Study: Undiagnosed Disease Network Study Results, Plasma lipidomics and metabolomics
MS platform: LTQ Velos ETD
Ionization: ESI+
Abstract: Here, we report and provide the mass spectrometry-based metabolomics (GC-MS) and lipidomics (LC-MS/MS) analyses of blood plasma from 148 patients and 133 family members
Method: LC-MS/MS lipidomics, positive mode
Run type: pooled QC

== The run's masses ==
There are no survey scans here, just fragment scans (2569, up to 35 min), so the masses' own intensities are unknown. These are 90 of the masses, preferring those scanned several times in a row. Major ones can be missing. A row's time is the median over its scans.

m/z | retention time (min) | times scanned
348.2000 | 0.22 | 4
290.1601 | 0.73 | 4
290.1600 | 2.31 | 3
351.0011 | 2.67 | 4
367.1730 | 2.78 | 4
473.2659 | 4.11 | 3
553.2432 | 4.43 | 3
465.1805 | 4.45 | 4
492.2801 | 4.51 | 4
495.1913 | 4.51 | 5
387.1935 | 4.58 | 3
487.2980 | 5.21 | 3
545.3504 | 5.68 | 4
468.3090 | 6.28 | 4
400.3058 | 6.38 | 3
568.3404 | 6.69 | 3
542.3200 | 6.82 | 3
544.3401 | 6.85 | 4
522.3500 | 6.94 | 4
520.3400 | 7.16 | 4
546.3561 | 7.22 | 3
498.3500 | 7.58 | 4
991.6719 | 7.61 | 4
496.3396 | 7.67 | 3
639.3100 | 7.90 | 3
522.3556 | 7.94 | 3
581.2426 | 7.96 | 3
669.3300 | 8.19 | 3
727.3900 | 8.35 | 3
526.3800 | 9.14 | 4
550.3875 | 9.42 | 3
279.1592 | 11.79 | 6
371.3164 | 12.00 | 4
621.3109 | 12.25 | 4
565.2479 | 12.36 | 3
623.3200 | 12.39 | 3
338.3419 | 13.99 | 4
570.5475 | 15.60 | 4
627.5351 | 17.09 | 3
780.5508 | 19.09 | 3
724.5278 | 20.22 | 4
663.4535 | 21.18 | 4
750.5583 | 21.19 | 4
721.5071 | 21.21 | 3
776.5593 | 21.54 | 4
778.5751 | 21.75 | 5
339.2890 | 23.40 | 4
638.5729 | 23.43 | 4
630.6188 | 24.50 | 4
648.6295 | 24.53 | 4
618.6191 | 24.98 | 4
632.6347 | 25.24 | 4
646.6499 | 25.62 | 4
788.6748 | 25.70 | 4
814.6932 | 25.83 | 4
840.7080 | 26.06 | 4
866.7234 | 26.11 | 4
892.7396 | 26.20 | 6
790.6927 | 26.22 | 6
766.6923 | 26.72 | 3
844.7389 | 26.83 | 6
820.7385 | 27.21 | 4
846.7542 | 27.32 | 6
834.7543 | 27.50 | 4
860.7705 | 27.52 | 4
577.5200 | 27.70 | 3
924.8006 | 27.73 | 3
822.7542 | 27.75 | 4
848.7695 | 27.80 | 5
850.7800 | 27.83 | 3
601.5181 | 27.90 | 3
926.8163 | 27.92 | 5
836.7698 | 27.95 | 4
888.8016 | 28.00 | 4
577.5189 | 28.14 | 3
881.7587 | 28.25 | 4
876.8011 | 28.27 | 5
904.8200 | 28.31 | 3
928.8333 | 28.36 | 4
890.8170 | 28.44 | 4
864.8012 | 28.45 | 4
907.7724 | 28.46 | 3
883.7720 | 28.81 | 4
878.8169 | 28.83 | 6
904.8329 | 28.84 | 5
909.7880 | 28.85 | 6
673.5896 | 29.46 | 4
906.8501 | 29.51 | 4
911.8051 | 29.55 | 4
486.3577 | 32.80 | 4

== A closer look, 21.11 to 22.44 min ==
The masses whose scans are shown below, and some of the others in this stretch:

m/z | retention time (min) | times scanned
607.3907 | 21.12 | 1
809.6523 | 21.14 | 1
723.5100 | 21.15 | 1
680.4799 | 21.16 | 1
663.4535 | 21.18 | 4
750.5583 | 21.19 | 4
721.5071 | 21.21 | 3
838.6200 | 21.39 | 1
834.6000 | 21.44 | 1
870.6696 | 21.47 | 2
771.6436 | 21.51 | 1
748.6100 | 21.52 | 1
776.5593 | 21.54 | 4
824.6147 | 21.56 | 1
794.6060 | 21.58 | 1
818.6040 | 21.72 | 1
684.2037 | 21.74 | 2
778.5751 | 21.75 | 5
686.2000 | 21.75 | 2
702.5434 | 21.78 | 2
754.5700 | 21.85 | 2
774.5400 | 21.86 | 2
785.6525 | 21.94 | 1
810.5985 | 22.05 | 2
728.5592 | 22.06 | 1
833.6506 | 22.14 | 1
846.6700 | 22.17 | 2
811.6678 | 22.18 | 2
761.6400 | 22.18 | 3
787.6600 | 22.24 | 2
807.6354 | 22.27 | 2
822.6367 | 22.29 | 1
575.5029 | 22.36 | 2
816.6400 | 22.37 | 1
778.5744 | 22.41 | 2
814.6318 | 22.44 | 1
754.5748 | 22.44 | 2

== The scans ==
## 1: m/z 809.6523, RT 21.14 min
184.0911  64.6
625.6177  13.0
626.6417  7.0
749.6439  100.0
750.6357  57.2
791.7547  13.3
Tentative composition C47H90N2O6P+. This scan alone may not settle the call.

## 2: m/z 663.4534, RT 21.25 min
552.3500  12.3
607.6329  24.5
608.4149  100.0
Likely Tris(2,4-di-tert-butylphenyl)phosphate, CC(C)(C)c1ccc(OP(=O)(Oc2ccc(C(C)(C)C)cc2C(C)(C)C)Oc2ccc(C(C)(C)C)cc2C(C)(C)C)c(C(C)(C)C)c1 (C42H63O4P, [M+H]+). Estimated probability 0.78. Likely class: Organic phosphoric acids and derivatives. This scan alone may not settle the call.
Ranked candidates for C42H63O4P [M+H]+: Tris(2,4-di-tert-butylphenyl)phosphate, CC(C)(C)c1ccc(OP(=O)(Oc2ccc(C(C)(C)C)cc2C(C)(C)C)Oc2ccc(C(C)(C)C)cc2C(C)(C)C)c(C(C)(C)C)c1 (0.78); something else (0.22)

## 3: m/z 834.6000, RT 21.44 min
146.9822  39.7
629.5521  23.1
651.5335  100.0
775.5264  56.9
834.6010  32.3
Tentative composition C46H86NNaO8P+. Estimated probability 0.59. Likely class: Glycerophospholipids.
Peak assignments: 834.6010: precursor; 775.5264: C43H77NaO8P+ (C3H9N lost); 629.5521: C41H73O4+; 146.9822: C2H5NaO4P+

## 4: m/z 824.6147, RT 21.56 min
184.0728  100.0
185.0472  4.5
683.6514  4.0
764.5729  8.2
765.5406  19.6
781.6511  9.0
Ion C47H87NO8P+, likely [M+H]+ of C47H86NO8P; structure open. Estimated probability 0.83. Likely class: Glycerophospholipids.
Peak assignments: 765.5406: C44H78O8P+ (C3H9N lost); 184.0728: C5H15NO4P+

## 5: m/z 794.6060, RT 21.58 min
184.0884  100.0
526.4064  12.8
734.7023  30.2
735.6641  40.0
Ion C46H85NO7P+, likely [M+H]+ of C46H84NO7P; structure open. Estimated probability 0.79. Likely class: Glycerophospholipids. This scan alone may not settle the call.

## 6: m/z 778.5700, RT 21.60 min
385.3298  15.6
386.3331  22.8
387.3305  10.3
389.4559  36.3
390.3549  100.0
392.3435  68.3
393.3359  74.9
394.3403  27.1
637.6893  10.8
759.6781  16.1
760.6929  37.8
Tentative composition C45H81NO7P+. This scan alone may not settle the call.

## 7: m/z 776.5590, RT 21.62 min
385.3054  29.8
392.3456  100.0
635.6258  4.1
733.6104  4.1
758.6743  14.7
Likely the lipid PE O-40:7 (C45H78NO7P, [M+H]+). This scan alone may not settle the call. Estimated probability 0.89.

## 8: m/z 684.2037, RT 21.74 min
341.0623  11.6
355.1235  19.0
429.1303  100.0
Reads as siloxane background ion. This scan alone may not settle the call. Estimated probability 0.93.

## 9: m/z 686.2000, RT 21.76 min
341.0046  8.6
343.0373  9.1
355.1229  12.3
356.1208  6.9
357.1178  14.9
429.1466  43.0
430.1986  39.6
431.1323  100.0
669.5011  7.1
Reads as siloxane background ion. This scan alone may not settle the call. Estimated probability 0.93.

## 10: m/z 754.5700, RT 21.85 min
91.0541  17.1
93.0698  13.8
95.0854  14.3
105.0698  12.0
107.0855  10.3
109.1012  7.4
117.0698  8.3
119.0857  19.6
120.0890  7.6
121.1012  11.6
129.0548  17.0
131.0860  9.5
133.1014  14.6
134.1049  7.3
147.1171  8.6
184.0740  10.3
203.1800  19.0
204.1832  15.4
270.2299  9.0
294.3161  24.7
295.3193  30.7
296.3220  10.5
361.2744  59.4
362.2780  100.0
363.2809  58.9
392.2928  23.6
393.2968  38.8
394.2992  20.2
Low-mass fragments fit 147.1171 C11H15+, 133.1014 C10H13+, 131.0860 C10H11+, 129.0548 C6H9O3+, 121.1012 C9H13+, 119.0857 C9H11+, 117.0698 C9H9+, 109.1012 C8H13+, 107.0855 C8H11+, 105.0698 C8H9+, 95.0854 C7H11+, 93.0698 C7H9+, 91.0541 C7H7+. Often a marker: 91.0541 (benzyl or tropylium); isomers are possible.

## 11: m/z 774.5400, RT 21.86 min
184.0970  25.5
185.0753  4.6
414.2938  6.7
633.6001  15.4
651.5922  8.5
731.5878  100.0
Tentative composition C43H78NNaO7P+. This scan alone may not settle the call. Much of the strong signal is not assigned to this ion.

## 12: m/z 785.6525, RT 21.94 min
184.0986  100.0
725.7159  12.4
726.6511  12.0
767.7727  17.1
Tentative composition C45H90N2O6P+. This scan alone may not settle the call.

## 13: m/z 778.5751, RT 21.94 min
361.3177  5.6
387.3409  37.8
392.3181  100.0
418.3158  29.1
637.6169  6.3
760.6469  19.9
Tentative composition C45H81NO7P+. This scan alone may not settle the call. Estimated probability 0.79.
Peak assignments: 392.3181: C24H42NO3+

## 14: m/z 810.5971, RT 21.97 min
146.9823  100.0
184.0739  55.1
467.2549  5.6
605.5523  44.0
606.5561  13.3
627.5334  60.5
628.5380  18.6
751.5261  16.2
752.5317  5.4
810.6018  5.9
The ion is C44H86NNaO8P+. This scan alone may not settle the call. Estimated probability 0.91.
Peak assignments: 810.6018: precursor; 751.5261: C41H77NaO8P+ (C3H9N lost); 605.5523: C39H73O4+; 467.2549: C23H41NaO6P+; 146.9823: C2H5NaO4P+

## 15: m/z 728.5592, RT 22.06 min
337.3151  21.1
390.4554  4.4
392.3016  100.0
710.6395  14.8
Tentative composition C41H79NO7P+. This scan alone may not settle the call.

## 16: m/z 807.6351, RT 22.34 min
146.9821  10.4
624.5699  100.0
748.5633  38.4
A weak lead: SM 40:2;O2, C45H89N2O6P, [M+Na]+. Estimated probability 0.51.
Peak assignments: 748.5633: C42H80NNaO6P+ (C3H9N lost); 146.9821: C2H5NaO4P+

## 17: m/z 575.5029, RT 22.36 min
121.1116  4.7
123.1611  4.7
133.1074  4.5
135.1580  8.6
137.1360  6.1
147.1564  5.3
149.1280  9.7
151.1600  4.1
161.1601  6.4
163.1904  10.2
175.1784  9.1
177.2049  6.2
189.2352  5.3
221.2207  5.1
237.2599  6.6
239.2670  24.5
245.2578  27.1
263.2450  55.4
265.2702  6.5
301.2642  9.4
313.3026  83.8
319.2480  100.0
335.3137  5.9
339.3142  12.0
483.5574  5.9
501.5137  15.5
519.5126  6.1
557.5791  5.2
The ion is C37H67O4+. This scan alone may not settle the call.

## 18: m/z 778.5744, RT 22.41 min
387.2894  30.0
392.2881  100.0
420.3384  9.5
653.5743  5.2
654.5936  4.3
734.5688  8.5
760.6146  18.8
The ion is C45H81NO7P+. Much of the strong signal is not assigned to this ion.

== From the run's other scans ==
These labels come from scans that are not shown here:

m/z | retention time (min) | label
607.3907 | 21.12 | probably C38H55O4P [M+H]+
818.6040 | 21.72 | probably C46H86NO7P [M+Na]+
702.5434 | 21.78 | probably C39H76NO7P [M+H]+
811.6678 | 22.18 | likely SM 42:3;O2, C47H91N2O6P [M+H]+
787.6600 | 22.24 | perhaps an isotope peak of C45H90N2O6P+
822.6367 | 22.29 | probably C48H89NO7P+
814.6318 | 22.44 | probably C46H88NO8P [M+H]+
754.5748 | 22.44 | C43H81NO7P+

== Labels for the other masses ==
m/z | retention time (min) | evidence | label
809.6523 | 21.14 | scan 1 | tentatively C47H90N2O6P+
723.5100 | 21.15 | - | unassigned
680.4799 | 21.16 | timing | probably [M+NH4]+ of the molecule that gives 663.4535 (likely Tris(2,4-di-tert-butylphenyl)phosphate), usually a lab contaminant
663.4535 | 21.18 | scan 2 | likely Tris(2,4-di-tert-butylphenyl)phosphate, C42H63O4P [M+H]+, usually a lab contaminant
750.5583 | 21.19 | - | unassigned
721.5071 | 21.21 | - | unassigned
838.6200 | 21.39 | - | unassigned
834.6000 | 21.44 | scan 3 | tentatively C46H86NNaO8P+
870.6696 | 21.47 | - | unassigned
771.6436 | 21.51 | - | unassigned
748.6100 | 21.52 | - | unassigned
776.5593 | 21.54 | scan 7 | likely PE O-40:7, C45H78NO7P [M+H]+
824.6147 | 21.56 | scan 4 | probably C47H86NO8P [M+H]+
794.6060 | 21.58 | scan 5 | probably C46H84NO7P [M+H]+
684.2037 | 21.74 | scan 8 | probably a siloxane background ion
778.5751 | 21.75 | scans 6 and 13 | tentatively C45H81NO7P+
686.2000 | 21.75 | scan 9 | probably a siloxane background ion
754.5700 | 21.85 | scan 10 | unassigned
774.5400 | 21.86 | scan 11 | tentatively C43H78NNaO7P+ (the spectrum may be mixed)
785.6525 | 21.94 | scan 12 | tentatively C45H90N2O6P+
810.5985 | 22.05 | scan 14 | probably C44H86NNaO8P+
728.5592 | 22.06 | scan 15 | tentatively C41H79NO7P+
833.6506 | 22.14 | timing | probably [M+Na]+ of the molecule that gives 811.6678 (likely SM 42:3;O2)
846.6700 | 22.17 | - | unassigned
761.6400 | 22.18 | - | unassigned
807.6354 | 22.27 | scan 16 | tentatively SM 40:2;O2, C45H89N2O6P [M+Na]+
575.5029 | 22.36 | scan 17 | probably C37H67O4+
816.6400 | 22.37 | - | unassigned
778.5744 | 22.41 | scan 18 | probably C45H81NO7P+ (the spectrum may be mixed)

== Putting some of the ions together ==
- At 21.18 min, 2 masses probably come from one molecule, likely Tris(2,4-di-tert-butylphenyl)phosphate (C42H63O4P), usually a lab contaminant: 663.4535 [M+H]+ and 680.4799 [M+NH4]+.
- At 22.18 min, 2 masses probably come from one molecule, likely SM 42:3;O2 (C47H91N2O6P): 811.6678 [M+H]+ and 833.6506 [M+Na]+.